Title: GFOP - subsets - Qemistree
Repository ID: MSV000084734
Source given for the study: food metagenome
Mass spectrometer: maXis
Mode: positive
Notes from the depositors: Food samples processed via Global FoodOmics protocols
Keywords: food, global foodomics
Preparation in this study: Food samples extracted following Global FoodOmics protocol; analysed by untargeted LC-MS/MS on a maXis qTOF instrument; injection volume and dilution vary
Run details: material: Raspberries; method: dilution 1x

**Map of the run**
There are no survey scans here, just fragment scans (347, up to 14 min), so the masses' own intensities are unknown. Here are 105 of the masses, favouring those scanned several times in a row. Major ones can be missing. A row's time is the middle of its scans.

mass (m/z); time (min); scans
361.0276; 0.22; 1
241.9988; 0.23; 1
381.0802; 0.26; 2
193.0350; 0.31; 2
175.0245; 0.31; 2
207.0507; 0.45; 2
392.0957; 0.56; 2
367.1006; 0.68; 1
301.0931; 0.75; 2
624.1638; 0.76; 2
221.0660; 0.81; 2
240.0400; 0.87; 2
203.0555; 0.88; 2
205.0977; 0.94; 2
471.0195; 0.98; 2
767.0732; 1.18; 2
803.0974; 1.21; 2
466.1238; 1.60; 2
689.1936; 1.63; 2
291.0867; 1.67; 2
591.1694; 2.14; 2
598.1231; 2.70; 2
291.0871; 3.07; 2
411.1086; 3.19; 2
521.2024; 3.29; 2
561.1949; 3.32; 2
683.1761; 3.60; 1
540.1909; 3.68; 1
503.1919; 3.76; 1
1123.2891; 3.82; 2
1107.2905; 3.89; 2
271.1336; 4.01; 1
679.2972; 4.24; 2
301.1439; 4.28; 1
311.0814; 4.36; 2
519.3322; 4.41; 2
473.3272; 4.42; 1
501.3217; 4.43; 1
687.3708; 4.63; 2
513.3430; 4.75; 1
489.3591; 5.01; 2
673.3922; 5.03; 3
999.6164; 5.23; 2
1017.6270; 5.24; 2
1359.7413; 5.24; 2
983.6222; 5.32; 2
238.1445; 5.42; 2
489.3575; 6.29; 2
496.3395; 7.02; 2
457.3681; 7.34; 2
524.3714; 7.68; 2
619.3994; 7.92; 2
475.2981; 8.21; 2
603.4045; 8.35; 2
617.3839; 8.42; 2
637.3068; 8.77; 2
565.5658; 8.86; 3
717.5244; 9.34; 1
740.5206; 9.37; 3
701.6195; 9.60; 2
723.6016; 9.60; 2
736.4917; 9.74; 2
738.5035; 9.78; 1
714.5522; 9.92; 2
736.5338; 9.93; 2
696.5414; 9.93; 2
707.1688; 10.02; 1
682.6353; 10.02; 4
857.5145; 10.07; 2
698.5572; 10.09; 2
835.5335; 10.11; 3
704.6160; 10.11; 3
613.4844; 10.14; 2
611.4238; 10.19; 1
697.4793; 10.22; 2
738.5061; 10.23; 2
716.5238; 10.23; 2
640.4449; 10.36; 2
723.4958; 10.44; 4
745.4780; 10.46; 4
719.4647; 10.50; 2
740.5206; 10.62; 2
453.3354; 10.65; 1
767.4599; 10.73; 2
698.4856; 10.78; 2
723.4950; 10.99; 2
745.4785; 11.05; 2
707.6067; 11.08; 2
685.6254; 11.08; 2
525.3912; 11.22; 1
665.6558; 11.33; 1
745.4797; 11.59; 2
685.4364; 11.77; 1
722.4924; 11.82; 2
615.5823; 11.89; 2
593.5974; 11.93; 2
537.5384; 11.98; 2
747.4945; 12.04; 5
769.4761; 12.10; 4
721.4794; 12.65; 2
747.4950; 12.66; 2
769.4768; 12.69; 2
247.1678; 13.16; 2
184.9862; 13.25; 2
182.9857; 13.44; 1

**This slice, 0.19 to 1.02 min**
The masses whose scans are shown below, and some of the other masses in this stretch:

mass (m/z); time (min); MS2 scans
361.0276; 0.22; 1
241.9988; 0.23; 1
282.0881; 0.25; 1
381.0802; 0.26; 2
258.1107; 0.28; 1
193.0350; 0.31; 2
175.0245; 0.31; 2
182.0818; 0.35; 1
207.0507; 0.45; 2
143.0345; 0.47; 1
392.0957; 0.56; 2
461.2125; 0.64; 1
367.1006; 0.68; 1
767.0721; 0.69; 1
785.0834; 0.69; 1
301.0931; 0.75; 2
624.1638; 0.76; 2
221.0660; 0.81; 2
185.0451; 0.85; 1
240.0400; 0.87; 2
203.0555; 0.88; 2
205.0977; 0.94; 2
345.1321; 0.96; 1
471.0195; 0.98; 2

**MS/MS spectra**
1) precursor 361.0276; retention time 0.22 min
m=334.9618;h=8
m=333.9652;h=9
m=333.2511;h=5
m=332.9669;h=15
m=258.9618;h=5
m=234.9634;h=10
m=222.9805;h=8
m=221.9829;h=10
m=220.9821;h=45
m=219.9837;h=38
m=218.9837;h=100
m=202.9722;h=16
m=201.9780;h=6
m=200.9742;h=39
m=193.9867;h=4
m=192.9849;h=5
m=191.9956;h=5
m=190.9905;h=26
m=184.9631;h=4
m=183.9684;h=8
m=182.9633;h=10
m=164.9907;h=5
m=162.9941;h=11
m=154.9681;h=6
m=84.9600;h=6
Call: Reads as inorganic or metal-containing ion.

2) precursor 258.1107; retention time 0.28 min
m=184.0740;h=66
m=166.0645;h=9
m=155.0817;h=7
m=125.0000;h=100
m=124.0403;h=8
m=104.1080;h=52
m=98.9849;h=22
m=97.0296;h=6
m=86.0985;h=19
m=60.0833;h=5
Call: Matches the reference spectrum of Glycero-3-phosphocholine. Formula C8H20NO6P, ion [M+H]+, structure C(O)C(O)COP(=O)([O-])OCC[N+](C)(C)C. Could also be LPE O-3:0 (CCCOCC(O)COP(=O)(O)OCCN).
Peaks:
98.9849 H4O4P+
104.1080 C5H14NO+
125.0000 C2H6O4P+
184.0740 C5H15NO4P+ (C3H6O2 lost)

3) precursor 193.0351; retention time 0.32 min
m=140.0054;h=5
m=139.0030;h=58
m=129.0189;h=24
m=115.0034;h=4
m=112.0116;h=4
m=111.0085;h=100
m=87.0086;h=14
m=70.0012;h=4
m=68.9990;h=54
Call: Citric acid, C6H8O7, [M+H]+, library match (level 2). SMILES O=C(O)CC(O)(CC(=O)O)C(=O)O.
Peaks:
87.0086 C3H3O3+
111.0085 C5H3O3+
115.0034 C4H3O4+ (C2H6O3 lost)
129.0189 C5H5O4+ (CH2O2 + H2O lost)

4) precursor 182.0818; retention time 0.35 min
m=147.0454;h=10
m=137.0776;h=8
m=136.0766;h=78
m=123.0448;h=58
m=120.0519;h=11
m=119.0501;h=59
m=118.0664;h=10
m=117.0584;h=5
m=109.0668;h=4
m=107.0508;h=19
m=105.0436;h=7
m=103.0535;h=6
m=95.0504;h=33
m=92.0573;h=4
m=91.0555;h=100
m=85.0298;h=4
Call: [M+H]+, C9H11NO3, NC(Cc1ccc(O)cc1)C(=O)O, Tyrosine [level 2] Ambiguous: 3-Hydroxyphenylalanine (NC(Cc1cccc(O)c1)C(=O)O) fits too.
Peaks:
91.0555 C7H7+ (C2H5NO3 lost)
95.0504 C6H7O+ (C3H5NO2 lost)
118.0664 C8H8N+ (CH2O2 + H2O lost)
119.0501 C8H7O+ (CH5NO2 lost)
123.0448 C7H7O2+ (C2H5NO lost)
136.0766 C8H10NO+ (CH2O2 lost)
147.0454 C9H7O2+ (H2O + NH3 lost)

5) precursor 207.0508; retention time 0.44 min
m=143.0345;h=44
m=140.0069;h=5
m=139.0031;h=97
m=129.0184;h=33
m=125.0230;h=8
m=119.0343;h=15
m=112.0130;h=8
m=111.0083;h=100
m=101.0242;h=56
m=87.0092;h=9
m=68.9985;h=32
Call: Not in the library, but it fragments like Citric acid (O=C(O)CC(O)(CC(=O)O)C(=O)O) offset by +14.0157 = +CH2. (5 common, 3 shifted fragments) Ion C7H11O7+, neutral C7H10O7. Treat the relationship as a lead only.
Peaks:
101.0242 C4H5O3+
111.0083 C5H3O3+
125.0230 C6H5O3+
129.0184 C5H5O4+ (C2H6O3 lost)
143.0345 C6H7O4+ (CH2O2 + H2O lost)

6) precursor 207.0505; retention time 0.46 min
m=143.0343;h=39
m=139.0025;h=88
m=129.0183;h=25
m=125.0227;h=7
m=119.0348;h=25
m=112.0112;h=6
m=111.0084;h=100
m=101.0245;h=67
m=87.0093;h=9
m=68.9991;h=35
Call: Likely formula C7H10O7 ([M+H]+, ion C7H11O7+). Class: Carboxylic acids and derivatives.
Peaks:
101.0245 C4H5O3+
111.0084 C5H3O3+
119.0348 C4H7O4+ (C3H4O3 lost)
129.0183 C5H5O4+ (C2H6O3 lost)
143.0343 C6H7O4+ (CH2O2 + H2O lost)
Candidates for C7H10O7 [M+H]+, with the chance of each:
2-hydroxy-2-(2-methoxy-2-oxoethyl)butanedioic acid, COC(=O)CC(O)(CC(=O)O)C(=O)O, p=0.37
3-Hydroxy-3-(methoxycarbonyl)pentanedioic acid, COC(=O)C(O)(CC(=O)O)CC(=O)O, p=0.06
not listed, p=0.57

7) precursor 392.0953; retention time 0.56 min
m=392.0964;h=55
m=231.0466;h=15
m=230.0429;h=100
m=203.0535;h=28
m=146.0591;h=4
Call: Likely formula C16H19NO9 ([M+Na]+, ion C16H19NNaO9+).
Peaks:
146.0591 C7H9NNaO+
203.0535 C6H12NaO6+
230.0429 C10H9NNaO4+
392.0964 C16H19NNaO9+ (precursor)
Candidates for C16H19NO9 [M+Na]+, with the chance of each:
O=C(O)CC1(OC2OC(CO)C(O)C(O)C2O)C(=O)Nc2ccccc21, p=0.16
not listed, p=0.84

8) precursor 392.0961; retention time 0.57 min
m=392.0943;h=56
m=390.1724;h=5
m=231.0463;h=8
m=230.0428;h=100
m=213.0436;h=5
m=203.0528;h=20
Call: Likely formula C16H19NO9 ([M+Na]+, ion C16H19NNaO9+).
Peaks:
203.0528 C6H12NaO6+
230.0428 C10H9NNaO4+
392.0943 C16H19NNaO9+ (precursor)
Candidates for C16H19NO9 [M+Na]+, with the chance of each:
O=C(O)CC1(OC2OC(CO)C(O)C(O)C2O)C(=O)Nc2ccccc21, p=0.16
not listed, p=0.84

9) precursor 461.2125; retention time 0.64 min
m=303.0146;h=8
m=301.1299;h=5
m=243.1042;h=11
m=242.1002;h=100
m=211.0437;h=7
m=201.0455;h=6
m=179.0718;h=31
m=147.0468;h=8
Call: The ion is C18H34N2NaO10+.
Peaks:
179.0718 C10H11O3+
242.1002 C9H17NNaO5+
301.1299 C14H21O7+

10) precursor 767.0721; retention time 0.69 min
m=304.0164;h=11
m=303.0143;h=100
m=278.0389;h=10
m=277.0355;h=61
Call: Ion formula probably C34H23O21+.
Peaks:
277.0355 C13H9O7+

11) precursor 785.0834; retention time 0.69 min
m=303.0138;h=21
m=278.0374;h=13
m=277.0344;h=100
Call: Likely formula C34H24O22 ([M+H]+, ion C34H25O22+).
Peaks:
277.0344 C13H9O7+

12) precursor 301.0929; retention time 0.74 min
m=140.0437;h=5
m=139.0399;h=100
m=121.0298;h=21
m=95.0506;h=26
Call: Likely formula C13H16O8 ([M+H]+, ion C13H17O8+).
Peaks:
121.0298 C7H5O2+
139.0399 C7H7O3+
Candidates for C13H16O8 [M+H]+, with the chance of each:
Benzoic acid + 1O, O-Hex, O=C(O)c1ccc(OC2OC(CO)C(O)C(O)C2O)cc1, p=0.10
1-(4-Hydroxybenzoyl)glucose, O=C(OC1OC(CO)C(O)C(O)C1O)c1ccc(O)cc1, p=0.09
not listed, p=0.81

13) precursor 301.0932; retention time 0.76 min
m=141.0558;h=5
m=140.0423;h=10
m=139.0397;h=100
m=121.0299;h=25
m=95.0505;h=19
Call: Likely formula C13H16O8 ([M+H]+, ion C13H17O8+).
Peaks:
95.0505 C6H7O+
121.0299 C7H5O2+
139.0397 C7H7O3+
141.0558 C7H9O3+
Candidates for C13H16O8 [M+H]+, with the chance of each:
Benzoic acid + 1O, O-Hex, O=C(O)c1ccc(OC2OC(CO)C(O)C(O)C2O)cc1, p=0.10
1-(4-Hydroxybenzoyl)glucose, O=C(OC1OC(CO)C(O)C(O)C1O)c1ccc(O)cc1, p=0.09
not listed, p=0.81

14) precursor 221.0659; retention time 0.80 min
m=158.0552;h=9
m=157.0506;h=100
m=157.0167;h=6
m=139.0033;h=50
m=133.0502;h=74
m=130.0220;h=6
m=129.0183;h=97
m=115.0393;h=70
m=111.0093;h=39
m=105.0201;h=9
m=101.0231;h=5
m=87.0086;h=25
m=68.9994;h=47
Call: Likely formula C8H12O7 ([M+H]+, ion C8H13O7+). Class: Carboxylic acids and derivatives.
Peaks:
87.0086 C3H3O3+
101.0231 C4H5O3+
115.0393 C5H7O3+
129.0183 C5H5O4+ (C3H8O3 lost)
133.0502 C5H9O4+ (C3H4O3 lost)
157.0506 C7H9O4+ (CH2O2 + H2O lost)
Candidates for C8H12O7 [M+H]+, with the chance of each:
2-(2-ethoxy-2-oxoethyl)-2-hydroxybutanedioic acid, CCOC(=O)CC(O)(CC(=O)O)C(=O)O, p=0.12
not listed, p=0.88

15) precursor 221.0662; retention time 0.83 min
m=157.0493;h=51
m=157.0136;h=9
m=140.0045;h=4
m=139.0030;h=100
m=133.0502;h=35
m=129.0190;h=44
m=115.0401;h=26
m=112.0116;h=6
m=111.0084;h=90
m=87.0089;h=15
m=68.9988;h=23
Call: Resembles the [M+H]+ spectrum of Citric acid (O=C(O)CC(O)(CC(=O)O)C(=O)O, m/z 193.0343); the precursor differs by +C2H4. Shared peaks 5, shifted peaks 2. Formula C8H12O7, [M+H]+. The link is tentative.
Peaks:
87.0089 C3H3O3+
111.0084 C5H3O3+
115.0401 C5H7O3+
129.0190 C5H5O4+ (C3H8O3 lost)
157.0136 C6H5O5+
157.0493 C7H9O4+ (CH2O2 + H2O lost)

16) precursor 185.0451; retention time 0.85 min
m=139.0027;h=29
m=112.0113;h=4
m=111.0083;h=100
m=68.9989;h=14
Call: The ion is C8H9O5+.
Peaks:
111.0083 C5H3O3+ (C3H6O2 lost)

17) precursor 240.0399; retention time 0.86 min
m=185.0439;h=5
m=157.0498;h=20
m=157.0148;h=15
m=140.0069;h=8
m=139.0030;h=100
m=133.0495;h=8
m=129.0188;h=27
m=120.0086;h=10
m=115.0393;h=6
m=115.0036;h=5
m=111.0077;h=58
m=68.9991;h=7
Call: Low-mass fragments fit 115.0036 C4H3O4+, 111.0077 C5H3O3+.

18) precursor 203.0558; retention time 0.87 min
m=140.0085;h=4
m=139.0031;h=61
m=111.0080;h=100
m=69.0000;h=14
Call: Likely formula C8H10O6 ([M+H]+, ion C8H11O6+). Class: Carboxylic acids and derivatives.
Peaks:
111.0080 C5H3O3+ (C3H8O3 lost)

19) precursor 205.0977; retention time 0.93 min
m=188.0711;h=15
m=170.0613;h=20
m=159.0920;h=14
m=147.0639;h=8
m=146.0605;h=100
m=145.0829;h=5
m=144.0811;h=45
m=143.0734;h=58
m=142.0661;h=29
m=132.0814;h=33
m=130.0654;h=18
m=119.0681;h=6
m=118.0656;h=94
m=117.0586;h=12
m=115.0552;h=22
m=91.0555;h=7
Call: C11H12N2O2, seen as [M+H]+. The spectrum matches Tryptophan, NC(Cc1c[nH]c2ccccc12)C(=O)O (MSI level 2).
Peaks:
91.0555 C7H7+
115.0552 C9H7+ (C2H6N2O2 lost)
117.0586 C8H7N+•
118.0656 C8H8N+ (piece *c1c[nH]c2ccccc12)
130.0654 C9H8N+ indolylmethyl (quinolinium)
132.0814 C9H10N+ (piece *Cc1c[nH]c2ccccc12)
142.0661 C10H8N+ (CH5NO2 lost)
143.0734 C10H9N+•
144.0811 C10H10N+ (CH3NO2 lost)
146.0605 C9H8NO+ (C2H5NO lost)
159.0920 C10H11N2+ tryptophan immonium
170.0613 C11H8NO+ (H2O + NH3 lost)
188.0711 C11H10NO2+ (NH3 lost)

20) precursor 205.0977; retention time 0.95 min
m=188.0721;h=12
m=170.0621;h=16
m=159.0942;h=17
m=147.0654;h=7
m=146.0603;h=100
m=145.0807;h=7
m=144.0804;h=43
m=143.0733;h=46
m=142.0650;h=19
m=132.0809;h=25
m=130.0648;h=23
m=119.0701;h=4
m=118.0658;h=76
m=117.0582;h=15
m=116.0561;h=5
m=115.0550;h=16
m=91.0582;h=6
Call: [M+H]+ of Tryptophan (C11H12N2O2); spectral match. c1ccc2[nH]cc(CC(N)C(=O)O)c2c1.
Peaks:
115.0550 C9H7+ (C2H6N2O2 lost)
117.0582 C8H7N+•
118.0658 C8H8N+ (piece *c1c[nH]c2ccccc12)
130.0648 C9H8N+ indolylmethyl (quinolinium)
132.0809 C9H10N+ (piece *Cc1c[nH]c2ccccc12)
142.0650 C10H8N+ (CH5NO2 lost)
143.0733 C10H9N+•
146.0603 C9H8NO+ (C2H5NO lost)
188.0721 C11H10NO2+ (NH3 lost)

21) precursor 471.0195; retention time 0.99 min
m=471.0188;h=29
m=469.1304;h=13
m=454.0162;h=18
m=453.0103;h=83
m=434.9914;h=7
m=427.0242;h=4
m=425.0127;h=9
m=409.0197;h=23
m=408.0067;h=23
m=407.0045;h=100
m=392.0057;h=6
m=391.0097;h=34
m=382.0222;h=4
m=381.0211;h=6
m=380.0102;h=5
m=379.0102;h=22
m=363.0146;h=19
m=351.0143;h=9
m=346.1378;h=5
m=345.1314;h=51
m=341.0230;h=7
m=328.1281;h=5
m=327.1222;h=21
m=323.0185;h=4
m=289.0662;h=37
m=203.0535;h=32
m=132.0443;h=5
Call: Likely formula C21H10O13 ([M+H]+, ion C21H11O13+).
Candidates for C21H10O13 [M+H]+, with the chance of each:
Flavogallonic acid, O=C(O)c1cc(O)c(O)c(O)c1-c1c(O)c(O)c2oc(=O)c3cc(O)c(O)c4oc(=O)c1c2c43, p=0.48
O=C(O)c1c(O)c(O)c(O)c(O)c1-c1cc2c(=O)oc3c(O)c(O)cc4c(=O)oc(c1O)c2c34 (in silico), p=0.03
not listed, p=0.49

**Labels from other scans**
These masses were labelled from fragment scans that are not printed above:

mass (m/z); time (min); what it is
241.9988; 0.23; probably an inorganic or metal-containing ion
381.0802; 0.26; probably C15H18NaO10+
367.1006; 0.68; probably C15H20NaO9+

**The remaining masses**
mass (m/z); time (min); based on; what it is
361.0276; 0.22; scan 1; probably an inorganic or metal-containing ion
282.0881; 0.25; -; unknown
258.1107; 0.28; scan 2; putatively Glycero-3-phosphocholine or an isomer, C8H20NO6P [M+H]+
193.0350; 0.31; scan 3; putatively Citric acid, C6H8O7 [M+H]+
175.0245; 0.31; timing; probably [M+H-H2O]+ of the molecule that gives 193.0350 (putatively Citric acid)
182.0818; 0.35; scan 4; putatively Tyrosine or an isomer, C9H11NO3 [M+H]+
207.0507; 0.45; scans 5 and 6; probably C7H10O7 [M+H]+
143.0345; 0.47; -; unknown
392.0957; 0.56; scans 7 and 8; probably C16H19NO9 [M+Na]+
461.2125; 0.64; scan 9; C18H34N2NaO10+
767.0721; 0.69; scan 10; tentatively C34H23O21+
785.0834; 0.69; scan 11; probably C34H24O22 [M+H]+
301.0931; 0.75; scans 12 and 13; probably C13H16O8 [M+H]+
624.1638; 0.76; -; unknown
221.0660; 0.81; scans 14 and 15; probably C8H12O7 [M+H]+
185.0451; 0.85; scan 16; C8H9O5+
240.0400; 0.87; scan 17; unknown
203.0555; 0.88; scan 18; probably C8H10O6 [M+H]+
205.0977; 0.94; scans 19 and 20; putatively Tryptophan, C11H12N2O2 [M+H]+
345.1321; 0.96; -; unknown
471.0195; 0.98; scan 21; probably C21H10O13 [M+H]+

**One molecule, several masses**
- At 0.31 min, 2 masses probably come from one molecule, putatively Citric acid (C6H8O7): 193.0350 [M+H]+ and 175.0245 [M+H-H2O]+.